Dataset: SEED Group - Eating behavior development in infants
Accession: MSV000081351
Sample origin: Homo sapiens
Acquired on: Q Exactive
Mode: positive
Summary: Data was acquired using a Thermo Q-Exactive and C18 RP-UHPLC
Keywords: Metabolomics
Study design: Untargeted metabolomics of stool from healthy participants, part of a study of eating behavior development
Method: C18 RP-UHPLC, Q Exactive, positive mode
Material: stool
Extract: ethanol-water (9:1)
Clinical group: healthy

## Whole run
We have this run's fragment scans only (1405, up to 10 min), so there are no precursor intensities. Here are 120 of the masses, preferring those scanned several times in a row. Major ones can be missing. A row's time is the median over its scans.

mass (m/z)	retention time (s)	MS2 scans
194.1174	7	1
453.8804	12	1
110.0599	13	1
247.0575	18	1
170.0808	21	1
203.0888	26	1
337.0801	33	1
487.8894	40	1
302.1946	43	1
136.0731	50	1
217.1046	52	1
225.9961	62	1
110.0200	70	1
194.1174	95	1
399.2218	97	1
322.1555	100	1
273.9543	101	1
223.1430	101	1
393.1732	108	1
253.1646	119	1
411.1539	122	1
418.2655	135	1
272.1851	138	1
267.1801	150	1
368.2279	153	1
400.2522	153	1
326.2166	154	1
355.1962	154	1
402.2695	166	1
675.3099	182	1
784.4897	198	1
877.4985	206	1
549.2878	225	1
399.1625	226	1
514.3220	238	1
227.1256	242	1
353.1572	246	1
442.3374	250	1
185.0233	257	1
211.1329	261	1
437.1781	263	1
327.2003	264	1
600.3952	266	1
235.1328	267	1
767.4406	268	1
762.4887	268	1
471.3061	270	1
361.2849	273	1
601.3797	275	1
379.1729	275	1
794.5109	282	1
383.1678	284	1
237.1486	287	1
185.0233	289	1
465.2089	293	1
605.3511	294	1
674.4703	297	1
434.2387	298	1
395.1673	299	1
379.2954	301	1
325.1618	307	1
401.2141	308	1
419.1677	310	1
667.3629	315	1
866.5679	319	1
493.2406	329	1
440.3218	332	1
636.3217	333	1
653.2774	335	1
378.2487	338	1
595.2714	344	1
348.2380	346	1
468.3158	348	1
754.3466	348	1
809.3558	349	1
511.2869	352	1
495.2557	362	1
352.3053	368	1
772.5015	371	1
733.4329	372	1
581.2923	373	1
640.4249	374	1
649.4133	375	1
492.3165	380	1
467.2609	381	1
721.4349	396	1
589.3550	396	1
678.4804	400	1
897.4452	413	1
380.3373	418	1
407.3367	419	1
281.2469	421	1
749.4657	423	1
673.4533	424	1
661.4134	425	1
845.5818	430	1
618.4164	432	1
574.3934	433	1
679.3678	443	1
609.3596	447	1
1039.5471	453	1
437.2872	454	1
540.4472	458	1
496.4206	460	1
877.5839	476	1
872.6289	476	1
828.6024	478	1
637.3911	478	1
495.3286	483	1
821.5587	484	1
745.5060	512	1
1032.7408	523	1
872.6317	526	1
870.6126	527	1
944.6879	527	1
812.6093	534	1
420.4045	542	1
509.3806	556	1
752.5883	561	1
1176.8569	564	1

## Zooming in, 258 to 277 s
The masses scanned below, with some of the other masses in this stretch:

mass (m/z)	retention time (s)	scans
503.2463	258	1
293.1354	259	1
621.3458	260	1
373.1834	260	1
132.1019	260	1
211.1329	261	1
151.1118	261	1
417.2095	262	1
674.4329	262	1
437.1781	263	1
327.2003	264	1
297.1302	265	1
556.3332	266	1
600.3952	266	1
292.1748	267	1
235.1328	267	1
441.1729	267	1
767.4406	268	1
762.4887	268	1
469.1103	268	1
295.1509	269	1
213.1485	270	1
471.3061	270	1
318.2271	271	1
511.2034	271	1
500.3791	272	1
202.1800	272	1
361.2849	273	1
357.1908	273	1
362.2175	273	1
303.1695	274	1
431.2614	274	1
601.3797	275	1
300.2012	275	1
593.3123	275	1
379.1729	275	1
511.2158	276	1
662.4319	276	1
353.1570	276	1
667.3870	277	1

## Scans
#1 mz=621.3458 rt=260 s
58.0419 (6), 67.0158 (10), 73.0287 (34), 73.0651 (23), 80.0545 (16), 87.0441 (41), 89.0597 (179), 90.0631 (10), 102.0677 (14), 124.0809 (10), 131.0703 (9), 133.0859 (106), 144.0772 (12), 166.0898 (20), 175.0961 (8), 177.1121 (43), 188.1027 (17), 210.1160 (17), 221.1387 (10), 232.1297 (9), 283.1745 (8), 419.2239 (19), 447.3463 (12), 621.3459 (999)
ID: Ion formula probably C28H54NaO13+. Another ion of the same compound would help confirm this. Confidence 0.83.
Assigned peaks: 67.0158 C2H4NaO+; 73.0287 C3H5O2+; 73.0651 C4H9O+; 87.0441 C4H7O2+; 89.0597 C4H9O2+; 131.0703 C6H11O3+; 175.0961 C8H15O4+; 177.1121 C8H17O4+; 221.1387 C10H21O5+; 283.1745 C12H27O7+; 419.2239 C18H36NaO9+; 447.3463 C26H48NaO4+; 621.3459 precursor

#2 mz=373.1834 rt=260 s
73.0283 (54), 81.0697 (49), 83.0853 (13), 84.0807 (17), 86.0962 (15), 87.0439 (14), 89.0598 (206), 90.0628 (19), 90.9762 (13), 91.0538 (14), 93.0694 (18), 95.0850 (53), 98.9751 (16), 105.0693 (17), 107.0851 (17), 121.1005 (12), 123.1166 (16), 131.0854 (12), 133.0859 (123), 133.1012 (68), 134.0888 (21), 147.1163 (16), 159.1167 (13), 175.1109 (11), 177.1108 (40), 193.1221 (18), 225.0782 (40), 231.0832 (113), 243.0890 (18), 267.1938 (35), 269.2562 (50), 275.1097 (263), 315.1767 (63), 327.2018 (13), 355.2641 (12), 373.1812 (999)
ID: By mass alone: 147.1163 C11H15+, 123.1166 C9H15+, 107.0851 C8H11+, 105.0693 C8H9+, 95.0850 C7H11+, 93.0694 C7H9+, 91.0538 C7H7+, 89.0598 C4H9O2+, 87.0439 C4H7O2+, 86.0962 C5H12N+, 84.0807 C5H10N+, 81.0697 C6H9+, 73.0283 C3H5O2+. Formula candidates: C16H30NaO8+, score 0.16.

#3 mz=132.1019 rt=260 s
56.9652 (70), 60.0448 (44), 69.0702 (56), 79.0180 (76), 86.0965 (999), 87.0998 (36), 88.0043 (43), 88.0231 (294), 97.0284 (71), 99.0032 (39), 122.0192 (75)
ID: [M+H]+ of C6H13NO2; a weak lead is Leucine, CC(C)CC(N)C(=O)O or something close to it. Confidence 0.50.
Assigned peaks: 60.0448 C2H6NO+ (loss of C4H8O); 69.0702 C5H9+ (loss of CH5NO2); 86.0965 C5H12N+ (loss of CH2O2)

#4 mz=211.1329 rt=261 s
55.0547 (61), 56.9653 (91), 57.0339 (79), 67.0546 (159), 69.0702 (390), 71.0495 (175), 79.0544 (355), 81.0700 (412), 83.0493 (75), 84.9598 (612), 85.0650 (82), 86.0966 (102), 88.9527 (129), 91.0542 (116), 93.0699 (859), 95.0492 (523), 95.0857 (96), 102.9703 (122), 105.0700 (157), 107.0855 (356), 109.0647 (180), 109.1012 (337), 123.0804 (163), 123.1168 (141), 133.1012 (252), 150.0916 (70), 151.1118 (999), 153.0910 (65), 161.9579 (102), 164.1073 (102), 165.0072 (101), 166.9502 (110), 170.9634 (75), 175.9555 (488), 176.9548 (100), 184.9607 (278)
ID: Losses from the precursor: C2H4O2 to 151.1118. By mass alone: 164.1073 C10H14NO+, 151.1118 C10H15O+, 150.0916 C9H12NO+, 123.1168 C9H15+, 123.0804 C8H11O+, 109.1012 C8H13+, 109.0647 C7H9O+, 107.0855 C8H11+, 105.0700 C8H9+, 95.0857 C7H11+, 95.0492 C6H7O+, 93.0699 C7H9+, 91.0542 C7H7+, 86.0966 C5H12N+, 85.0650 C5H9O+, 83.0493 C5H7O+, 81.0700 C6H9+, 79.0544 C6H7+, 71.0495 C4H7O+, 69.0702 C5H9+, 67.0546 C5H7+, 57.0339 C3H5O+, 55.0547 C4H7+.

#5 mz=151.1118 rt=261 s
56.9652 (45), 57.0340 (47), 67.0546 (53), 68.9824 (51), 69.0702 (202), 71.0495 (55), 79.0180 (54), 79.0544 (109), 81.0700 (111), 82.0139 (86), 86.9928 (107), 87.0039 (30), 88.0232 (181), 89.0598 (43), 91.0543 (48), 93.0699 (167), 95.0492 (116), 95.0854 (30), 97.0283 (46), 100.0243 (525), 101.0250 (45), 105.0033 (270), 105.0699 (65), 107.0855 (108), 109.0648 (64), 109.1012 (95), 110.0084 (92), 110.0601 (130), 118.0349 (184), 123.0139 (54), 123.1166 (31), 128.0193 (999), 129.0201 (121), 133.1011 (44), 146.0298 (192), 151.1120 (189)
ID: Ion formula C10H15O+; adduct and structure open. A better scan would help confirm this. Some main peaks are unassigned, so the spectrum may be mixed.

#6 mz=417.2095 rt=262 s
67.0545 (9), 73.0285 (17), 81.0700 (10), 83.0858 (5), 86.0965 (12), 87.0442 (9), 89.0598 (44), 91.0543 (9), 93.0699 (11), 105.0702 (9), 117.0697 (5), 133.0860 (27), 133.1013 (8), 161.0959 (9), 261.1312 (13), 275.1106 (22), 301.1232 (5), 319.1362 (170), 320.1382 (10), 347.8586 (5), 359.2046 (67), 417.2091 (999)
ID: Likely formula C18H34O9 ([M+Na]+, ion C18H34NaO9+). Confidence 0.76.
Assigned peaks: 67.0545 C5H7+; 73.0285 C3H5O2+; 81.0700 C6H9+; 87.0442 C4H7O2+; 89.0598 C4H9O2+; 91.0543 C7H7+; 93.0699 C7H9+; 105.0702 C8H9+; 161.0959 C11H13O+; 261.1312 C10H22NaO6+; 275.1106 C10H20NaO7+; 319.1362 C12H24NaO8+ (loss of C6H10O); 417.2091 precursor
Possible structures for C18H34O9 [M+Na]+ (probability): 0.10 CCCCCC(=O)OCCOCCOCCOCCOCCOCC(=O)O; 0.90 other

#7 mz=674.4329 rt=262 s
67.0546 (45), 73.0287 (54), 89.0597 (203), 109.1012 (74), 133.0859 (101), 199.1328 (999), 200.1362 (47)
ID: Likely formula C31H60O14 ([M+NH4]+, ion C31H64NO14+). Confidence 0.76.
Assigned peaks: 67.0546 C5H7+; 73.0287 C3H5O2+; 89.0597 C4H9O2+; 109.1012 C8H13+; 199.1328 C11H19O3+

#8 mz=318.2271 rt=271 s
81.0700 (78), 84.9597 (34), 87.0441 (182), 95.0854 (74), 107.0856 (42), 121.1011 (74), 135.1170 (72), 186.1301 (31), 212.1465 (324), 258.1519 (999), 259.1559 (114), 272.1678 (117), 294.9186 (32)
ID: Ion formula C16H32NO5+; adduct and structure open. A better scan would help confirm this. Some main peaks are unassigned, so the spectrum may be mixed.

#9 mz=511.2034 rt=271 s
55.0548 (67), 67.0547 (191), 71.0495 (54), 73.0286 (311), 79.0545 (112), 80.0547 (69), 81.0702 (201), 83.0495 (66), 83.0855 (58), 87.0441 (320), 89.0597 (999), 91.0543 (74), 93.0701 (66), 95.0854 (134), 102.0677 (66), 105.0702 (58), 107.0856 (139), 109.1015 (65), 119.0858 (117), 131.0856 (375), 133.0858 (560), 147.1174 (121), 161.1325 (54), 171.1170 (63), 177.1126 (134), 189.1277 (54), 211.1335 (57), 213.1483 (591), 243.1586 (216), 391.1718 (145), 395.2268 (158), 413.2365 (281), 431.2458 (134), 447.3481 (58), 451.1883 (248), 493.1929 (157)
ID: Losses from the precursor: H2O to 493.1929, SO3 to 431.2458. By mass alone: 171.1170 C13H15+, 161.1325 C12H17+, 147.1174 C11H15+, 131.0856 C10H11+, 119.0858 C9H11+, 109.1015 C8H13+, 107.0856 C8H11+, 105.0702 C8H9+, 95.0854 C7H11+, 93.0701 C7H9+, 91.0543 C7H7+, 89.0597 C4H9O2+, 87.0441 C4H7O2+, 83.0855 C6H11+, 83.0495 C5H7O+, 81.0702 C6H9+, 79.0545 C6H7+, 73.0286 C3H5O2+, 71.0495 C4H7O+, 67.0547 C5H7+, 55.0548 C4H7+.

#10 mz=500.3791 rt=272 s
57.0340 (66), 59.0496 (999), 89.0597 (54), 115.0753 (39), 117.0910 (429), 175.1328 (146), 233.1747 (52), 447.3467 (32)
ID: Likely PPG (8), CC(O)COC(C)COC(C)COC(C)COC(C)COC(C)COC(C)COC(C)CO (C24H50O9, [M+NH4]+). Confidence 0.72.
Assigned peaks: 57.0340 C3H5O+; 59.0496 C3H7O+; 89.0597 C4H9O2+ (*COC(C)CO); 117.0910 C6H13O2+; 175.1328 C9H19O3+; 233.1747 C12H25O4+
Possible structures for C24H50O9 [M+NH4]+ (probability): 0.72 PPG (8), CC(O)COC(C)COC(C)COC(C)COC(C)COC(C)COC(C)COC(C)CO; 0.06 CC(O)COC(C)COC(C)COC(C)COCC(C)OCC(C)OCC(C)OCC(C)O; 0.22 other

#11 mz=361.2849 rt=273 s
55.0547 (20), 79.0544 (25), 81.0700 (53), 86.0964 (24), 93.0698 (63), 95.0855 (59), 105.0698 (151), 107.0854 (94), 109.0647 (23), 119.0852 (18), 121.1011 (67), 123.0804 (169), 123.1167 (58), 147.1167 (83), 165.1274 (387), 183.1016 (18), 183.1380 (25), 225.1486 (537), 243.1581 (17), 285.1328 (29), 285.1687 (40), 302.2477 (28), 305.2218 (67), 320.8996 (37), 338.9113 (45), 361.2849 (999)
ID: Ion formula probably C22H37N2O2+. May be an in-source fragment. Confidence 0.52.
Assigned peaks: 79.0544 C6H7+; 81.0700 C6H9+; 86.0964 C5H12N+; 93.0698 C7H9+; 95.0855 C7H11+; 105.0698 C8H9+; 107.0854 C8H11+; 109.0647 C7H9O+; 121.1011 C9H13+; 123.0804 C8H11O+; 123.1167 C9H15+; 147.1167 C11H15+; 165.1274 C11H17O+; 183.1380 C11H19O2+; 302.2477 C20H32NO+ (loss of C2H5NO); 305.2218 C18H29N2O2+ (loss of C4H8); 361.2849 precursor

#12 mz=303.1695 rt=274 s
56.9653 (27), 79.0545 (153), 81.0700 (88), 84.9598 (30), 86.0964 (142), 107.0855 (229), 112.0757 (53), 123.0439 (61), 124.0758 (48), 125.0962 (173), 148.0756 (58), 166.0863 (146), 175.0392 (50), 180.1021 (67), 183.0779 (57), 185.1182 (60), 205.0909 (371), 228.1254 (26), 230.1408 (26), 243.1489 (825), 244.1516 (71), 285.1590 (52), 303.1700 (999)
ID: Likely formula C17H22N2O3 ([M+H]+, ion C17H23N2O3+). A better scan would help confirm this. Confidence 0.84.
Assigned peaks: 79.0545 C6H7+; 81.0700 C6H9+; 86.0964 C5H12N+; 107.0855 C8H11+; 112.0757 C6H10NO+; 123.0439 C7H7O2+; 124.0758 C7H10NO+; 125.0962 C8H13O+; 148.0756 C9H10NO+; 166.0863 C9H12NO2+; 175.0392 C10H7O3+; 180.1021 C10H14NO2+; 185.1182 C10H17O3+; 243.1489 C15H19N2O+ (loss of C2H4O2); 285.1590 C17H21N2O2+ (loss of H2O); 303.1700 precursor
Possible structures for C17H22N2O3 [M+H]+ (probability): 0.29 CCC1=C(C)C(=O)NC1=Cc1[nH]c(C)c(CCC(=O)O)c1C; 0.03 CCC1=C(CC)C(=Cc2[nH]cc(CCC(=O)O)c2C)NC1=O; 0.68 other

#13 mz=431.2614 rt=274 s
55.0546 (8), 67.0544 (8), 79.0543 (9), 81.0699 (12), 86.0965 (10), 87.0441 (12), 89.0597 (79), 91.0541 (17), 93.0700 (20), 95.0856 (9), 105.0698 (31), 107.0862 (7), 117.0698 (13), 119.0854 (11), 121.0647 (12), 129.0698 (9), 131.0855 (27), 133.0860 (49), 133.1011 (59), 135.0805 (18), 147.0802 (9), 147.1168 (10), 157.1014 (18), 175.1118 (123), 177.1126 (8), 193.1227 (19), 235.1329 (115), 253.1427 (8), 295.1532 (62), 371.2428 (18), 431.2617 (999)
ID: By mass alone: 157.1014 C12H13+, 147.1168 C11H15+, 135.0805 C9H11O+, 131.0855 C10H11+, 129.0698 C10H9+, 121.0647 C8H9O+, 119.0854 C9H11+, 117.0698 C9H9+, 107.0862 C8H11+, 105.0698 C8H9+, 95.0856 C7H11+, 93.0700 C7H9+, 91.0541 C7H7+, 89.0597 C4H9O2+, 87.0441 C4H7O2+, 86.0965 C5H12N+, 81.0699 C6H9+, 79.0543 C6H7+, 67.0544 C5H7+, 55.0546 C4H7+. Formula candidates: C22H39O8+, score 0.11.

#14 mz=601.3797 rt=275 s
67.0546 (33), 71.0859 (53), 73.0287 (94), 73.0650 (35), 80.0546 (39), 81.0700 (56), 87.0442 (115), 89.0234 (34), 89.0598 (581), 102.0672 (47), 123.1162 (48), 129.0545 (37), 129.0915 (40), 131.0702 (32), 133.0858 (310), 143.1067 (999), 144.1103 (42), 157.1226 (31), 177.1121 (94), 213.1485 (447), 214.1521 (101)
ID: Ion formula probably C28H57O13+. Confidence 0.56.
Assigned peaks: 71.0859 C5H11+; 73.0287 C3H5O2+; 81.0700 C6H9+; 87.0442 C4H7O2+; 89.0598 C4H9O2+; 123.1162 C9H15+; 143.1067 C8H15O2+; 177.1121 C8H17O4+; 213.1485 C12H21O3+
Possible structures for C28H56O13 [M+H]+ (probability): 0.37 CCCCCC(=O)OCCOCCOCCOCCOCCOCCOCCOCCOCCOCCOCCO; 0.04 CCC(C)(C)C(=O)OCCOCCOCCOCCOCCOCCOCCOCCOCCOCCOCCO; 0.59 other

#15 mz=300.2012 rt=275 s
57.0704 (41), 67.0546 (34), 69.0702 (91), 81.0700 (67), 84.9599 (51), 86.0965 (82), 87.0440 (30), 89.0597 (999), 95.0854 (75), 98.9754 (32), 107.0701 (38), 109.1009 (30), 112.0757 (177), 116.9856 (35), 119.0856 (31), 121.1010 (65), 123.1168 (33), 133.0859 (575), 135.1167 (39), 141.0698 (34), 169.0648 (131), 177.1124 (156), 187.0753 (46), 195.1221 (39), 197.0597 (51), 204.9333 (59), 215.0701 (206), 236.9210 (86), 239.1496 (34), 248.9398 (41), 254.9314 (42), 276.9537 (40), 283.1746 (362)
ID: Tentatively Hexaethylene glycol, OCCOCCOCCOCCOCCOCCO (C12H26O7, [M+NH4]+). Confidence 0.57.
Assigned peaks: 57.0704 C4H9+; 69.0702 C5H9+; 81.0700 C6H9+; 89.0597 C4H9O2+; 95.0854 C7H11+; 121.1010 C9H13+; 283.1746 C12H27O7+ (loss of NH3)
Possible structures for C12H26O7 [M+NH4]+ (probability): 0.57 Hexaethylene glycol, OCCOCCOCCOCCOCCOCCO; 0.43 other

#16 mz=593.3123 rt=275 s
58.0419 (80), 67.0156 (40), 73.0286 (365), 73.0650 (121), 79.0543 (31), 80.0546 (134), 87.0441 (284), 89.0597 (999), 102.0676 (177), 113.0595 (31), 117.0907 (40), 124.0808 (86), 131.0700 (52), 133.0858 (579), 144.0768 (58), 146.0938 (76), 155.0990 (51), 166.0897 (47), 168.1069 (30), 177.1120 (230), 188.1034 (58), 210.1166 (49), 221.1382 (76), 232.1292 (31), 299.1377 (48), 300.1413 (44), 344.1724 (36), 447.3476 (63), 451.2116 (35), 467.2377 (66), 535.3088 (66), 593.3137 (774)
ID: By mass alone: 89.0597 C4H9O2+, 87.0441 C4H7O2+, 73.0650 C4H9O+, 73.0286 C3H5O2+.

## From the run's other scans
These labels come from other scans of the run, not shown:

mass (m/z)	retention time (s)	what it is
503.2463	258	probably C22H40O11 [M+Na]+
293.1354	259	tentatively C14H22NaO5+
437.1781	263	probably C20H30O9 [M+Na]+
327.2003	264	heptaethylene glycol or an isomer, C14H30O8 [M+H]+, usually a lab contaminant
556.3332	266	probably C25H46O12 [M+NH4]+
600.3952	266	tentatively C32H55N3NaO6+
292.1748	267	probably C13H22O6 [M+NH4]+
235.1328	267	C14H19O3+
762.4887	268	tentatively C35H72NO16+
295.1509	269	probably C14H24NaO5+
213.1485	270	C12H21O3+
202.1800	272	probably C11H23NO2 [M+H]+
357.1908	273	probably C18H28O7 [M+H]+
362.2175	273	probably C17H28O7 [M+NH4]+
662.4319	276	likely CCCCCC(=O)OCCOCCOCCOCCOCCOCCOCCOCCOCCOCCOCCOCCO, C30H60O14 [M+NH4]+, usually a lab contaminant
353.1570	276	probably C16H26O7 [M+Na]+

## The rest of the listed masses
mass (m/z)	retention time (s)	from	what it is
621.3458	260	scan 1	tentatively C28H54NaO13+
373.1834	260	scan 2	unknown
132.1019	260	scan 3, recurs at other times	tentatively Leucine or an isomer, C6H13NO2 [M+H]+ (perhaps background, or a peak's tail)
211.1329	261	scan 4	unknown
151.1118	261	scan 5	probably C10H15O+ (the spectrum may be mixed)
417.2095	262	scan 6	probably C18H34O9 [M+Na]+
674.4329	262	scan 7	probably C31H60O14 [M+NH4]+
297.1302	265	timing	probably [M+Na]+ of the molecule that gives 292.1748 (C13H22O6)
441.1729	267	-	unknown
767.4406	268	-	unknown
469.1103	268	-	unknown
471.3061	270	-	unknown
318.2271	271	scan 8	probably C16H32NO5+ (the spectrum may be mixed)
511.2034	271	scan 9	unknown
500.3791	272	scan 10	likely PPG (8), C24H50O9 [M+NH4]+, usually a lab contaminant
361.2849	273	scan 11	tentatively C22H37N2O2+
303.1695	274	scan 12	probably C17H22N2O3 [M+H]+
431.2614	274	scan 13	unknown
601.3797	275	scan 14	tentatively C28H57O13+
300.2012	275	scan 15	tentatively Hexaethylene glycol, C12H26O7 [M+NH4]+, usually a lab contaminant
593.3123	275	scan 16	unknown
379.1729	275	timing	probably [M+Na]+ of the molecule that gives 357.1908 (C18H28O7)
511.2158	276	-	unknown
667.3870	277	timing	probably [M+Na]+ of the molecule that gives 662.4319 (C30H60O14), usually a lab contaminant

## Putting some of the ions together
- At 267 s, 2 masses probably come from one molecule, C13H22O6: 292.1748 [M+NH4]+ and 297.1302 [M+Na]+.
- At 273 s, 2 masses probably come from one molecule, C18H28O7: 357.1908 [M+H]+ and 379.1729 [M+Na]+.
- At 276 s, 2 masses probably come from one molecule, likely CCCCCC(=O)OCCOCCOCCOCCOCCOCCOCCOCCOCCOCCOCCOCCO (C30H60O14), usually a lab contaminant: 662.4319 [M+NH4]+ and 667.3870 [M+Na]+.